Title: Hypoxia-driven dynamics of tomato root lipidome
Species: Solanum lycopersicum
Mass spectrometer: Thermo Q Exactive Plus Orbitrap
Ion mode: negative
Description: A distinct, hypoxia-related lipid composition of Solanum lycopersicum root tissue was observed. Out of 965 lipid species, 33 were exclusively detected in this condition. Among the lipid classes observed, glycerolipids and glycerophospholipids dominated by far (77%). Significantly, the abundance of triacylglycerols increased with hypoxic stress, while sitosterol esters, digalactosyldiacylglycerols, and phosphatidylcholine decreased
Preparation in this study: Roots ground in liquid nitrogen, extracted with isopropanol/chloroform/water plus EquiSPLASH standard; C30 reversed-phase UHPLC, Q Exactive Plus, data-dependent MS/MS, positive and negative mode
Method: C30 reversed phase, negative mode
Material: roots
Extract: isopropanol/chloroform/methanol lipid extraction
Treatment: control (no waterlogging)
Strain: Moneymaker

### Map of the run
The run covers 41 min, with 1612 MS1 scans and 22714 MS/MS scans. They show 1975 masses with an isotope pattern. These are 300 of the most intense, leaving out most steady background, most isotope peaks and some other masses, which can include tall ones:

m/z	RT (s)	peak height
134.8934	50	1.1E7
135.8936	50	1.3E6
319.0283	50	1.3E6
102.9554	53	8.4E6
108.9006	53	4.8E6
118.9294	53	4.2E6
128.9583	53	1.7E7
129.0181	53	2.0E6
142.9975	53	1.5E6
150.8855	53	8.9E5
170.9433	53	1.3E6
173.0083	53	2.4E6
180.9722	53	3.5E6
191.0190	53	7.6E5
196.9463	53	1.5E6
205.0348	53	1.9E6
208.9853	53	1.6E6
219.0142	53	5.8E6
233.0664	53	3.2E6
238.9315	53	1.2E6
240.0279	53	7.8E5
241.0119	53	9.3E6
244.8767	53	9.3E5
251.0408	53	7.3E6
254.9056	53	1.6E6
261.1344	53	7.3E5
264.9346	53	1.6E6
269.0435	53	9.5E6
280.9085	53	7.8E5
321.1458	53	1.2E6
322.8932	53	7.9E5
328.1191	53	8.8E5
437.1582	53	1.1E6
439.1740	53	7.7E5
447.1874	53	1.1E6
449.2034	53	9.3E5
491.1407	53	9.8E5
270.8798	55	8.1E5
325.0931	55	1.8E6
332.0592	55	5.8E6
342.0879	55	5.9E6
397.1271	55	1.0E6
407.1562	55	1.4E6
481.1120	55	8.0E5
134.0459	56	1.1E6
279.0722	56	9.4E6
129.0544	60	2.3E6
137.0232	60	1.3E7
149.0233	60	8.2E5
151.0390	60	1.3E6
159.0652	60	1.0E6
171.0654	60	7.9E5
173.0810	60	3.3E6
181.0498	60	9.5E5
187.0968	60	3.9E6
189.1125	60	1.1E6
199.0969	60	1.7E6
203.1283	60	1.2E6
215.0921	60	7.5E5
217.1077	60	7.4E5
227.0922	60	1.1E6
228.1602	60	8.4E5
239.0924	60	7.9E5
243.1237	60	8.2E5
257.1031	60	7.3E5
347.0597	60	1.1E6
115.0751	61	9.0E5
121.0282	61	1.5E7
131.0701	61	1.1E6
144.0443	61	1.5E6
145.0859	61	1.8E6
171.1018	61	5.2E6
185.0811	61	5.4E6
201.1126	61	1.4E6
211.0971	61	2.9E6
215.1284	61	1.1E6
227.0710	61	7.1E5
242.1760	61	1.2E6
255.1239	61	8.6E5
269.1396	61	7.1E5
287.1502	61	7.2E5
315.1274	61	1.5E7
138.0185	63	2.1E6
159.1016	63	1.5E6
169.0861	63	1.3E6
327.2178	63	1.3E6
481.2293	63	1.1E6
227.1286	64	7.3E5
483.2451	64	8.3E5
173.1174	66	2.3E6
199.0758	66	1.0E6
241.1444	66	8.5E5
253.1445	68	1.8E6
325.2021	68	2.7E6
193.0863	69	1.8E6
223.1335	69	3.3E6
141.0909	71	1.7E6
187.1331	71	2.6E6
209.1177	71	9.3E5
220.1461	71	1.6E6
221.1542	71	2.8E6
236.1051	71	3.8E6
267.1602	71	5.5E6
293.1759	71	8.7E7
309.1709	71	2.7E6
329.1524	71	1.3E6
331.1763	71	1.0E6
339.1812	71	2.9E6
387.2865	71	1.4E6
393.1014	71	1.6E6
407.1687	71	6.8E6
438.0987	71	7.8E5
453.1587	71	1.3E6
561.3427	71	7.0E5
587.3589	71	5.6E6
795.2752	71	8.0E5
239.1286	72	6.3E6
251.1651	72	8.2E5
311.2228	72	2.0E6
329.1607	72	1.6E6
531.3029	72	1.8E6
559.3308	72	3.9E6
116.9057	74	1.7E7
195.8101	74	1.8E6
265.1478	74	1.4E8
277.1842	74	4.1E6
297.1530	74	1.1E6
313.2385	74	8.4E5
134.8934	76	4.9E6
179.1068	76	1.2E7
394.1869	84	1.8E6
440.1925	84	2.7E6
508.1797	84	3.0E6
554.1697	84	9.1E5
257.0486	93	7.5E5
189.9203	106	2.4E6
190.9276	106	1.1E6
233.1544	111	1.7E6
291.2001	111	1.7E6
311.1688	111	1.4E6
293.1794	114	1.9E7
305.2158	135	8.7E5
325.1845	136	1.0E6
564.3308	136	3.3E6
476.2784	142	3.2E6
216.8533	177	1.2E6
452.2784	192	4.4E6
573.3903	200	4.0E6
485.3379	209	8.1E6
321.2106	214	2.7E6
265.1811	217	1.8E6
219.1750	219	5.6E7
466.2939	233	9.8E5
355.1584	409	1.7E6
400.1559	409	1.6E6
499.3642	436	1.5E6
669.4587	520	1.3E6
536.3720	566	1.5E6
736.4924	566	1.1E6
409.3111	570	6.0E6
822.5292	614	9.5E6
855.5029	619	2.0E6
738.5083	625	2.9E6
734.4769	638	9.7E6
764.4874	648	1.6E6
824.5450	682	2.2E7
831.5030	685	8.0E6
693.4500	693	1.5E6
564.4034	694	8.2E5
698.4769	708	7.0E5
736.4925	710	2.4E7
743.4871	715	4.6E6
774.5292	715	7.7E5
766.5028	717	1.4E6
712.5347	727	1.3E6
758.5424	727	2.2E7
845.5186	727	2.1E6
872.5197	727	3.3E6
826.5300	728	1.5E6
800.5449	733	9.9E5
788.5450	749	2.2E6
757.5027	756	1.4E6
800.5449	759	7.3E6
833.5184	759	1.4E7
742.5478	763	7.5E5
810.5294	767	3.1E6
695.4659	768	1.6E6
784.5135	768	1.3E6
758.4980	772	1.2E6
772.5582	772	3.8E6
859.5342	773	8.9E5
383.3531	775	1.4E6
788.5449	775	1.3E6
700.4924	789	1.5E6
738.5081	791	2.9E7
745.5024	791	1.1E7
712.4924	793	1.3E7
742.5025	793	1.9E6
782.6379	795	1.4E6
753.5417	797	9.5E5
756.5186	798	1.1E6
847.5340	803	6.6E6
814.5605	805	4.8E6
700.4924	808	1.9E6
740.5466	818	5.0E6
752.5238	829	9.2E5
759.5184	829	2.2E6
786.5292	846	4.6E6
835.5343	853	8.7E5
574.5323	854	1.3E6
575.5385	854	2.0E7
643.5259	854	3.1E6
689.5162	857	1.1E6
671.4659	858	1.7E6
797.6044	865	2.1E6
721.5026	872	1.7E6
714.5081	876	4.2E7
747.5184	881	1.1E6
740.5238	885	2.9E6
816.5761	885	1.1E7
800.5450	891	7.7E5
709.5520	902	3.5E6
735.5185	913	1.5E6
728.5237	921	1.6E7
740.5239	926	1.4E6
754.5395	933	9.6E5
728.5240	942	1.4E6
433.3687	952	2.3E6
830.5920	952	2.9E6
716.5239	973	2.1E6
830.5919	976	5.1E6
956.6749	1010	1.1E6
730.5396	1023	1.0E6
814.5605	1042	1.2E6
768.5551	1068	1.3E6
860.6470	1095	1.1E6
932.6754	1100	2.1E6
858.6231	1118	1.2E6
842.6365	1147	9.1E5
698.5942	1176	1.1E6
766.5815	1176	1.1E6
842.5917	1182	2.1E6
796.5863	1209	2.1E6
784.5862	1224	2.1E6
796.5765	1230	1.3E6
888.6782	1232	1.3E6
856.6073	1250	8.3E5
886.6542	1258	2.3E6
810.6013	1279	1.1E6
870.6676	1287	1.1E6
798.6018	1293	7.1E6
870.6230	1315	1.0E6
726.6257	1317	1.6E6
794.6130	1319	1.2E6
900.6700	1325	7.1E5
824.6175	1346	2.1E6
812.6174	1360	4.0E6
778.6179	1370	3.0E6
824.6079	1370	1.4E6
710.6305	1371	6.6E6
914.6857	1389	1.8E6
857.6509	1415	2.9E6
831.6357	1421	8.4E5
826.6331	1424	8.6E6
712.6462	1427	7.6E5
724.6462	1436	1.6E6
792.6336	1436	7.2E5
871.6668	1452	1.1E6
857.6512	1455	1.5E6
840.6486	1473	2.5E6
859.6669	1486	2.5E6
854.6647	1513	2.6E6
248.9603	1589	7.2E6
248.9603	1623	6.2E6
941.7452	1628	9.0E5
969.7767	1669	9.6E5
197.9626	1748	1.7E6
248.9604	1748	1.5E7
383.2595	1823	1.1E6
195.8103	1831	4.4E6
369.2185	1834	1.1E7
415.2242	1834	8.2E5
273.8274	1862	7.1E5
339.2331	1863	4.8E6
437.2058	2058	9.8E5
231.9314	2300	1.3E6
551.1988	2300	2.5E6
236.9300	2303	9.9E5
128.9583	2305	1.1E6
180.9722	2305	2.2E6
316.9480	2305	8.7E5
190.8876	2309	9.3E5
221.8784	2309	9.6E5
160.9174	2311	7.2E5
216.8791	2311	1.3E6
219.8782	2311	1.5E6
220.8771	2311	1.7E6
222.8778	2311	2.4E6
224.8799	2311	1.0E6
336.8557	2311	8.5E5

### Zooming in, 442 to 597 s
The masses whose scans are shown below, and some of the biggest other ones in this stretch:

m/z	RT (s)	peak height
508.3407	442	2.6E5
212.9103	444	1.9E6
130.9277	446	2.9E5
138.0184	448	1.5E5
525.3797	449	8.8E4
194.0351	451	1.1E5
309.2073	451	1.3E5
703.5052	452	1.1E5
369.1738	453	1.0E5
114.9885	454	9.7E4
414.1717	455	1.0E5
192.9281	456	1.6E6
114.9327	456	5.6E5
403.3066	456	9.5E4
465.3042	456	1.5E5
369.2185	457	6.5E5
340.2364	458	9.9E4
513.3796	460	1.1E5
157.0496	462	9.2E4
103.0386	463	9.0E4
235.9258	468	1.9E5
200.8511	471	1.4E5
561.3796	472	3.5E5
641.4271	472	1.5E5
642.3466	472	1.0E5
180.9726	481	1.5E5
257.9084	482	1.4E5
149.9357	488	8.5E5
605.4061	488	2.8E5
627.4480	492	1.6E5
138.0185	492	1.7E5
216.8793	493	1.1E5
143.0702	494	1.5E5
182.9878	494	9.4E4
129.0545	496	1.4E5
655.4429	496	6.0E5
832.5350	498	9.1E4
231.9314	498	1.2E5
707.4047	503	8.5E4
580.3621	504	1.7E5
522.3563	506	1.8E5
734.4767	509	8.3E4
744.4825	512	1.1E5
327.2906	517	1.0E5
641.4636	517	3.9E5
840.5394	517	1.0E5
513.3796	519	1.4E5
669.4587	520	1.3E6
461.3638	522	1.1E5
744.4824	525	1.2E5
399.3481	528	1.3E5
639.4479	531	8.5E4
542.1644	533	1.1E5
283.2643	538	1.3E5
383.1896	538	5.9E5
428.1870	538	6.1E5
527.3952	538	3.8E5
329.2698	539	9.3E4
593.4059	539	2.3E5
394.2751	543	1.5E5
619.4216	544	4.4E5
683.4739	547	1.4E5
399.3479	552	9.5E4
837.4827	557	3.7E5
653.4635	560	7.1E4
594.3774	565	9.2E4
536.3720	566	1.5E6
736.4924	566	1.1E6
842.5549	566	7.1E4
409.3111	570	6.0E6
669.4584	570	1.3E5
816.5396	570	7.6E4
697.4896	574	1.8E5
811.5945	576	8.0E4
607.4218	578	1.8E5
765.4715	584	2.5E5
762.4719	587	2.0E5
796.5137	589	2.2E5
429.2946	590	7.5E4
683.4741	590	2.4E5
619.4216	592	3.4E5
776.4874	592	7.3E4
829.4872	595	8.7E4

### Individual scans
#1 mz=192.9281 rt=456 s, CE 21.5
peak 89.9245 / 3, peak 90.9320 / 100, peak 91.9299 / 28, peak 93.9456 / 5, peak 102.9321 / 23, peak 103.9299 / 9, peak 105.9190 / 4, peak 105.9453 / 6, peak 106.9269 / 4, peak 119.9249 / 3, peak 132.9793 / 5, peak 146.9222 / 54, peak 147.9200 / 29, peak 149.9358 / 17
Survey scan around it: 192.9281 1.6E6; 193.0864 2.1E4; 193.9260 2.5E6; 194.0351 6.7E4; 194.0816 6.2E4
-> Likely inorganic or metal-containing ion. (p = 0.80)

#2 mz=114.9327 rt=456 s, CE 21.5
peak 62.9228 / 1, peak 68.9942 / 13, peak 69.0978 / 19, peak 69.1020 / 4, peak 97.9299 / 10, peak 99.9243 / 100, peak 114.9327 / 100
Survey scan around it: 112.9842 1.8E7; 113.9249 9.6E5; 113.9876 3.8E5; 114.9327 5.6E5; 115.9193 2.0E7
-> Likely inorganic or metal-containing ion. A better scan would help confirm this. (p = 0.78)

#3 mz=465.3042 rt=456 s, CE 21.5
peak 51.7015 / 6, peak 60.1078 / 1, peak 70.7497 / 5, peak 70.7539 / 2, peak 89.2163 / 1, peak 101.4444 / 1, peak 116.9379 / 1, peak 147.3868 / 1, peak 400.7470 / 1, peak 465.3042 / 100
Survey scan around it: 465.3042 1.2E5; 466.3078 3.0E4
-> Best ion formula, uncertain: C27H45O4S-. A better scan would help confirm this.

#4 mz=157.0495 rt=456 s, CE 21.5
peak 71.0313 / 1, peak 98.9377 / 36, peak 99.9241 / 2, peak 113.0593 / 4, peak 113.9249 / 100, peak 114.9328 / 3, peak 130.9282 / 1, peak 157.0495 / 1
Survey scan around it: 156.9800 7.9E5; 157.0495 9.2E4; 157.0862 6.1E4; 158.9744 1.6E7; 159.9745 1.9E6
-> Likely inorganic or metal-containing ion. (p = 0.80) The spectrum may be mixed.

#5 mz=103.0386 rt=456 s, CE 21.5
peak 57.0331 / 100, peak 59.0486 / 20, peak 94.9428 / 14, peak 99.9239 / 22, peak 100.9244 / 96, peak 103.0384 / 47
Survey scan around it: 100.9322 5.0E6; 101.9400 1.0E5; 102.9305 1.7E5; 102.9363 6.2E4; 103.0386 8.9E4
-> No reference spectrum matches. No formula scored well. Precursor loses CH2O2 to 57.0331. The spectrum may be mixed.

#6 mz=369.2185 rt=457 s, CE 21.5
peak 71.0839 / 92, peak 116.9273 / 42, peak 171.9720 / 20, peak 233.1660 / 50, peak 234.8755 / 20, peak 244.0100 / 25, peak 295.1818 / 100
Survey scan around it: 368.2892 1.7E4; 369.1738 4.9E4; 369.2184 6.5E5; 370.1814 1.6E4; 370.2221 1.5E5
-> Best ion formula, uncertain: C22H29N2O3-. A better scan would help confirm this.

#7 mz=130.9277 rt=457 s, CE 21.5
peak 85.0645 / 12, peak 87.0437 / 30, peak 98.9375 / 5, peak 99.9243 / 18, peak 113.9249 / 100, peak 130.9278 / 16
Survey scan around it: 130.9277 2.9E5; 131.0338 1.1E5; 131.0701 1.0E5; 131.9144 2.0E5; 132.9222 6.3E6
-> Likely inorganic or metal-containing ion. (p = 0.80)

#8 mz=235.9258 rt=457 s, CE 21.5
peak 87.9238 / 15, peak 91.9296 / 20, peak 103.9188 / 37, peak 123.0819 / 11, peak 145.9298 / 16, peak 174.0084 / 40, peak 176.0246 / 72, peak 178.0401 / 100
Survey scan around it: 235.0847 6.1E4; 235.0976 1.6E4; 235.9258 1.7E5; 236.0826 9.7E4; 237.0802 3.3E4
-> Likely inorganic or metal-containing ion. A better scan would help confirm this. (p = 0.78)

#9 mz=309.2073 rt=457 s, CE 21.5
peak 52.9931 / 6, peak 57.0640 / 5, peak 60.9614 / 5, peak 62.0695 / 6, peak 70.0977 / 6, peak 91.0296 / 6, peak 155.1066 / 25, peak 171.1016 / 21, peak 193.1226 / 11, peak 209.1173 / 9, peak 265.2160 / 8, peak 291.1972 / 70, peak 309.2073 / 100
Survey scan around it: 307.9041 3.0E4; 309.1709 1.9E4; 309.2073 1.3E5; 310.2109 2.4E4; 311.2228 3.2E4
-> Likely formula C18H30O4 ([M-H]-, ion C18H29O4-). A better scan would help confirm this. (p = 0.89).
Annotated peaks:
- 171.1016 C9H15O3-
- 193.1226 C12H17O2-
- 209.1173 C12H17O3-
- 291.1972 C18H27O3-
- 309.2073 C18H29O4- precursor

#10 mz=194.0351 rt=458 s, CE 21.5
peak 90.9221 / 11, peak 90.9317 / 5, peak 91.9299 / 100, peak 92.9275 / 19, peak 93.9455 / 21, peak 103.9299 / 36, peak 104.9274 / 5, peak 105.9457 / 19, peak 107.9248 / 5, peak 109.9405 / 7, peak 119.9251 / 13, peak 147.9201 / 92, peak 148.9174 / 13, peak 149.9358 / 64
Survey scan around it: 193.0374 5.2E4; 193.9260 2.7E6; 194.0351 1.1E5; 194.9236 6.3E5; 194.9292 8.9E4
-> Likely inorganic or metal-containing ion. (p = 0.80) The spectrum may be mixed.

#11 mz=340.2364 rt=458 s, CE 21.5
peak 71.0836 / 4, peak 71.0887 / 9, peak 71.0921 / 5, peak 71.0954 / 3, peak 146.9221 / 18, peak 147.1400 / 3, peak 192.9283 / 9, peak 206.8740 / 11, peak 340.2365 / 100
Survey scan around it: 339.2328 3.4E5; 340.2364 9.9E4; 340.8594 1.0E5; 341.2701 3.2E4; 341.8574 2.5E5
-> Composition C23H31O2-; not identified further. The selected precursor is its M+1 isotope peak. The spectrum may be mixed.

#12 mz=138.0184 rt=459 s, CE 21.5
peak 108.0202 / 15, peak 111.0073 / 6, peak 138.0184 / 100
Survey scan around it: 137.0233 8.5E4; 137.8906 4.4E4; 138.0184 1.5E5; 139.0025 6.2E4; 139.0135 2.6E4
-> Likely inorganic or metal-containing ion. A better scan would help confirm this. (p = 0.78)

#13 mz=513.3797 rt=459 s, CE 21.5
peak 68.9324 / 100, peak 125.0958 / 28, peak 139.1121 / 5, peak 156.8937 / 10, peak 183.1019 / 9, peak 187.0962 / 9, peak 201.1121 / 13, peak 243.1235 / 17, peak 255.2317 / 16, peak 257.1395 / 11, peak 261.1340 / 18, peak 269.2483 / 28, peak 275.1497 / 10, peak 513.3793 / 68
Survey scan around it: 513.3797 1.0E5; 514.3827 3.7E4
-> Composition C29H53O7-; not identified further. A better scan would help confirm this.

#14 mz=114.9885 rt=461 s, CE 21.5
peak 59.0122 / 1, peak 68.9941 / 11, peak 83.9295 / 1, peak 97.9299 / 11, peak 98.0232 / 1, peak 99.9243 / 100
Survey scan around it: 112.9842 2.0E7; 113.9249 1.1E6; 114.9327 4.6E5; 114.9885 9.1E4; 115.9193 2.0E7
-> Likely inorganic or metal-containing ion. A better scan would help confirm this. (p = 0.75) The spectrum may be mixed.

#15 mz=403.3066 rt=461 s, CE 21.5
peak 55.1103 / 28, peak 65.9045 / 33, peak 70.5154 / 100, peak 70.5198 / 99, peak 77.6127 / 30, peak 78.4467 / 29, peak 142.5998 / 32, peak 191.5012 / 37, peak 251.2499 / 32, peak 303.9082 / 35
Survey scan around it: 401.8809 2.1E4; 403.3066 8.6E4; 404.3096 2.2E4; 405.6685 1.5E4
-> Best ion formula, uncertain: C22H43O6-. Some main peaks are unassigned, so the spectrum may be mixed.

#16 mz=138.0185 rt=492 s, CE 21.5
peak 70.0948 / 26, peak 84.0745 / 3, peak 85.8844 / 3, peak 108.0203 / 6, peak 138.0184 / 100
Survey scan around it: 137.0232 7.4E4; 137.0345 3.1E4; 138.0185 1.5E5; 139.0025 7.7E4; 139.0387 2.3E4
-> Likely inorganic or metal-containing ion. A better scan would help confirm this. (p = 0.78)

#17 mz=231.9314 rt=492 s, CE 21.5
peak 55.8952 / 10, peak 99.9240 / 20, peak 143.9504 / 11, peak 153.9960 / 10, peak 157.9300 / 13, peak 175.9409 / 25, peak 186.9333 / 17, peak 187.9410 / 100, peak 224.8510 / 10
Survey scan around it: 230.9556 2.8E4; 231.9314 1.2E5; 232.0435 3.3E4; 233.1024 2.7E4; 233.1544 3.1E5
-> Likely inorganic or metal-containing ion. (p = 0.80)

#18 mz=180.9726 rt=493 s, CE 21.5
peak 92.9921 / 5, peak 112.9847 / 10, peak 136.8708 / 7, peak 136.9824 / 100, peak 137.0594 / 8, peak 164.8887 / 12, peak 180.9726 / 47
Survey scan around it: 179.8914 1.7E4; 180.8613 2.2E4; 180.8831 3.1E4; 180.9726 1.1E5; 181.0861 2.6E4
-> Likely inorganic or metal-containing ion. (p = 0.80)

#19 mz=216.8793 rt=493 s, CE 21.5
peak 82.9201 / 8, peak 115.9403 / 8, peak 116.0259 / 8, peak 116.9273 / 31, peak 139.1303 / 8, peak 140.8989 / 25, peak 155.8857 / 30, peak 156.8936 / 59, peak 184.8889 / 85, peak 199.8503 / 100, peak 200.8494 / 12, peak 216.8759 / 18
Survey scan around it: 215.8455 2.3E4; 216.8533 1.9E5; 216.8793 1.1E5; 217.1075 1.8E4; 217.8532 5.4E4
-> Likely inorganic or metal-containing ion. (p = 0.80) The spectrum may be mixed.

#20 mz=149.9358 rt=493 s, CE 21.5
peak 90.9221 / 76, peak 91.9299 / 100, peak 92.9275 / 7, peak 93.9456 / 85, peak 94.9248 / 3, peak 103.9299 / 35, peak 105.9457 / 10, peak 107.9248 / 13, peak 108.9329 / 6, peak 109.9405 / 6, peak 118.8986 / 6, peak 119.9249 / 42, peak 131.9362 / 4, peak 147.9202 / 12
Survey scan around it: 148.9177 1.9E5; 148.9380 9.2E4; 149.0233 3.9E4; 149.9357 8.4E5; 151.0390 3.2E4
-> Likely inorganic or metal-containing ion. (p = 0.80)

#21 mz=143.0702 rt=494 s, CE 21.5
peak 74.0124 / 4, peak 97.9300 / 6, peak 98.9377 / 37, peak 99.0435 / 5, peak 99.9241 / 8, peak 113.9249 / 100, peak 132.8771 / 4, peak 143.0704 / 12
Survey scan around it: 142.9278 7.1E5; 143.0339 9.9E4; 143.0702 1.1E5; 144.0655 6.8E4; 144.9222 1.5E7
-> Likely inorganic or metal-containing ion. (p = 0.80) The spectrum may be mixed.

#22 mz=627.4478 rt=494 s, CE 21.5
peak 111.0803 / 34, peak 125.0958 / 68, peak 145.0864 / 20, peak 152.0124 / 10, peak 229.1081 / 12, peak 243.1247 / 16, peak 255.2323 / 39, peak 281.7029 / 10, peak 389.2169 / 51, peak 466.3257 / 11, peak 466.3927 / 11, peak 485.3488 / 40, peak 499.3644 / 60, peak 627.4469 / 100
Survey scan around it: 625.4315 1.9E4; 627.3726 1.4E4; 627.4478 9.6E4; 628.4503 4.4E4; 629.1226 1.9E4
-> Best ion formula, uncertain: C35H63O9-. (p = 0.58).
Annotated peaks:
- 145.0864 C7H13O3-
- 229.1081 C11H17O5-
- 255.2323 C16H31O2-
- 389.2169 C19H33O8-
- 485.3488 C27H49O7-
- 499.3644 C28H51O7-
- 627.4469 C35H63O9- precursor

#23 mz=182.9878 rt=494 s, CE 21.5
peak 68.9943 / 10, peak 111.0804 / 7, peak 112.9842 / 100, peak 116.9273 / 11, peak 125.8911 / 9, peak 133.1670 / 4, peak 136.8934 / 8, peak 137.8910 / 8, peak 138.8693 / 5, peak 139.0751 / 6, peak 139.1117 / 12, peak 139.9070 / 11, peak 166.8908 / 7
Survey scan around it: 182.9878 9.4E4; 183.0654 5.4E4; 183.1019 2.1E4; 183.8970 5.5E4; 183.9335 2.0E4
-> Likely inorganic or metal-containing ion. A better scan would help confirm this. (p = 0.78)

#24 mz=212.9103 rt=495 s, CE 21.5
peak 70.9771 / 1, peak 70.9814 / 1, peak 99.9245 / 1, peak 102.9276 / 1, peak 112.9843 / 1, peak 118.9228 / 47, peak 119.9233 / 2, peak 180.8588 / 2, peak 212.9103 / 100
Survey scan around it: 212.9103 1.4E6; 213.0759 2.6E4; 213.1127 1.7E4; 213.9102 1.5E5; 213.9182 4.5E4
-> Likely inorganic or metal-containing ion. (p = 0.80)

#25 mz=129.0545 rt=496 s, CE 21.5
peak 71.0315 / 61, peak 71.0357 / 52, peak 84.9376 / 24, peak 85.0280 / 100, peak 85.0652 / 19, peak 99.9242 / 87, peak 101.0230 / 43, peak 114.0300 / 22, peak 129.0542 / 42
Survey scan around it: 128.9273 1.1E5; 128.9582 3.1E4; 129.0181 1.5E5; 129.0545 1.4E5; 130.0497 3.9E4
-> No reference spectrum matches. No formula scored well. Precursor loses C2H4 to 101.0230. The spectrum may be mixed.

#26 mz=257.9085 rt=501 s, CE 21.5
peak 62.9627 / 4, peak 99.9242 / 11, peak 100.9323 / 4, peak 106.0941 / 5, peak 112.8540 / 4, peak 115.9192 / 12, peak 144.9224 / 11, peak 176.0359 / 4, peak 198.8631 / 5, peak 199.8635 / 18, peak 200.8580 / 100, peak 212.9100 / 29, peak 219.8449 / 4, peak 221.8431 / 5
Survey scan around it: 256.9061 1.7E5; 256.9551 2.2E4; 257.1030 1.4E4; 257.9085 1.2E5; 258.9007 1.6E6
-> Likely inorganic or metal-containing ion. (p = 0.80)

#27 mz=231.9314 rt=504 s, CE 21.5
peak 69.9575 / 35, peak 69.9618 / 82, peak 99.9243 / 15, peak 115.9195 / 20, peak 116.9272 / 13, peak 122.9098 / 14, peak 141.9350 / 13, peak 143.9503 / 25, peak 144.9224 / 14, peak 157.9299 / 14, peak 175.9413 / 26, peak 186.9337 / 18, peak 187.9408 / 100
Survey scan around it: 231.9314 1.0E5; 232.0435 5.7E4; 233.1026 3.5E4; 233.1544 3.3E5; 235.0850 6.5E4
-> Likely inorganic or metal-containing ion. (p = 0.80)

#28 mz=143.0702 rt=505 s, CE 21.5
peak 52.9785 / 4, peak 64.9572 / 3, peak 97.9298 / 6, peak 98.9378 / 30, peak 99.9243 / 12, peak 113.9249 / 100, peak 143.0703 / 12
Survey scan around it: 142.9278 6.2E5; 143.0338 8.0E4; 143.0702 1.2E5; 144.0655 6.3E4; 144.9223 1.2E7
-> Likely inorganic or metal-containing ion. (p = 0.80) The spectrum may be mixed.

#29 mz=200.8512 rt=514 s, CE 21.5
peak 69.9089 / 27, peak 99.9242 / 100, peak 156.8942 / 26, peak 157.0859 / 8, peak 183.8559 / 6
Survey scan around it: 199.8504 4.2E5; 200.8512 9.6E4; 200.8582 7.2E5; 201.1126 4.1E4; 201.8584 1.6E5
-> Likely inorganic or metal-containing ion. (p = 0.80) The spectrum may be mixed.

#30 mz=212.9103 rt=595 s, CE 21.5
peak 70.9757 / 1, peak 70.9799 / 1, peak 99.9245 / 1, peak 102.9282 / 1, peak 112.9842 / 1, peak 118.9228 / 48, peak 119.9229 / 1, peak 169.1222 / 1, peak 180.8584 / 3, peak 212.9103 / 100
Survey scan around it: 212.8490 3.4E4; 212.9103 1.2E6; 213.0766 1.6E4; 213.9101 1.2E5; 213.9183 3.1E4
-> Likely inorganic or metal-containing ion. (p = 0.80)

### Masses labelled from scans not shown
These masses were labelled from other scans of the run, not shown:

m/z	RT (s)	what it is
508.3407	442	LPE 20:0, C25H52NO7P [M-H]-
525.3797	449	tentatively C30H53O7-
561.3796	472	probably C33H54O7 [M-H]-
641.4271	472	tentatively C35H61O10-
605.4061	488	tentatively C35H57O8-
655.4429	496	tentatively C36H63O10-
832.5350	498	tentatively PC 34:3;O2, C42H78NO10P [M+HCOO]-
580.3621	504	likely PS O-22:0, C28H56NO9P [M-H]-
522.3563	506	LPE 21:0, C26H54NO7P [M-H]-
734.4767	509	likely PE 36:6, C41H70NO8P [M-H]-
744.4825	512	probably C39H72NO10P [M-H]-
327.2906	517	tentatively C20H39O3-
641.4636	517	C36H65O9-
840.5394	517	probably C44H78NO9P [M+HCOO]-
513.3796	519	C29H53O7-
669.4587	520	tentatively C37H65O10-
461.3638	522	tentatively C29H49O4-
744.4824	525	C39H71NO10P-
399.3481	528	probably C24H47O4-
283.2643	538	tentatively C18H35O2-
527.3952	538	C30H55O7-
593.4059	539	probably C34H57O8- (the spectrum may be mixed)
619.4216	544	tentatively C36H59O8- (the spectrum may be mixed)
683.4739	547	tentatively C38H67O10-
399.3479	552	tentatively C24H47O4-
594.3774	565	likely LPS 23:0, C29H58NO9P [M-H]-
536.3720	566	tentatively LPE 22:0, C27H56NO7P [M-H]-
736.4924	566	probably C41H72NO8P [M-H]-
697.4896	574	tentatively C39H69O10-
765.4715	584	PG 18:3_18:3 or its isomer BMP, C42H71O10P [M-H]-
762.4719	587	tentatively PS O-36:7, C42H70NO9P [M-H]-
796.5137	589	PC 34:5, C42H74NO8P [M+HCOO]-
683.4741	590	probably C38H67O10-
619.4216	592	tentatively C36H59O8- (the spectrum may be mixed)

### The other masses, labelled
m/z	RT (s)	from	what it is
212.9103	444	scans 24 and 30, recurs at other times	probably an inorganic or metal-containing ion (perhaps background, or a peak's tail)
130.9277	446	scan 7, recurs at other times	probably an inorganic or metal-containing ion (perhaps background, or a peak's tail)
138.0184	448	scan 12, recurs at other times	probably an inorganic or metal-containing ion (perhaps background, or a peak's tail)
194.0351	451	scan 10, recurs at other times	probably an inorganic or metal-containing ion (perhaps background, or a peak's tail)
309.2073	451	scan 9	probably C18H30O4 [M-H]-
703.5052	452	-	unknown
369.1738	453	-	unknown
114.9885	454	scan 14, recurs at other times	probably an inorganic or metal-containing ion (perhaps background, or a peak's tail)
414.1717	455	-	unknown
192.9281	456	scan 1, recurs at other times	probably an inorganic or metal-containing ion (perhaps background, or a peak's tail)
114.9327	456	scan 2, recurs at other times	probably an inorganic or metal-containing ion (perhaps background, or a peak's tail)
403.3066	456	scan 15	tentatively C22H43O6- (the spectrum may be mixed)
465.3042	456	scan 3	tentatively C27H45O4S-
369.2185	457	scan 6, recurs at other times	tentatively C22H29N2O3- (perhaps background, or a peak's tail)
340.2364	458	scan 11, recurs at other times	perhaps an isotope peak of C23H31O2- (perhaps background, or a peak's tail)
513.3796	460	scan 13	probably C29H53O7-
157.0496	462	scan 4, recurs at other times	probably an inorganic or metal-containing ion (perhaps background, or a peak's tail)
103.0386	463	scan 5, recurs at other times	unknown (perhaps background, or a peak's tail)
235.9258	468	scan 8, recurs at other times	probably an inorganic or metal-containing ion (perhaps background, or a peak's tail)
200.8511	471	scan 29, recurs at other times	probably an inorganic or metal-containing ion (perhaps background, or a peak's tail)
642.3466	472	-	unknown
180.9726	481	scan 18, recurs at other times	probably an inorganic or metal-containing ion (perhaps background, or a peak's tail)
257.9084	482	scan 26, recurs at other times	probably an inorganic or metal-containing ion (perhaps background, or a peak's tail)
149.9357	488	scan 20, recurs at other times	probably an inorganic or metal-containing ion (perhaps background, or a peak's tail)
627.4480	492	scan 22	tentatively C35H63O9-
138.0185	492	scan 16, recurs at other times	probably an inorganic or metal-containing ion (perhaps background, or a peak's tail)
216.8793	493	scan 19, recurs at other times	probably an inorganic or metal-containing ion (perhaps background, or a peak's tail)
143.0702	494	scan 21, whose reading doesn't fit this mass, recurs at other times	unknown (perhaps background, or a peak's tail)
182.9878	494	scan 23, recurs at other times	probably an inorganic or metal-containing ion (perhaps background, or a peak's tail)
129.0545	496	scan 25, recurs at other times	unknown (perhaps background, or a peak's tail)
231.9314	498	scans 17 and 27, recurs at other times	probably an inorganic or metal-containing ion (perhaps background, or a peak's tail)
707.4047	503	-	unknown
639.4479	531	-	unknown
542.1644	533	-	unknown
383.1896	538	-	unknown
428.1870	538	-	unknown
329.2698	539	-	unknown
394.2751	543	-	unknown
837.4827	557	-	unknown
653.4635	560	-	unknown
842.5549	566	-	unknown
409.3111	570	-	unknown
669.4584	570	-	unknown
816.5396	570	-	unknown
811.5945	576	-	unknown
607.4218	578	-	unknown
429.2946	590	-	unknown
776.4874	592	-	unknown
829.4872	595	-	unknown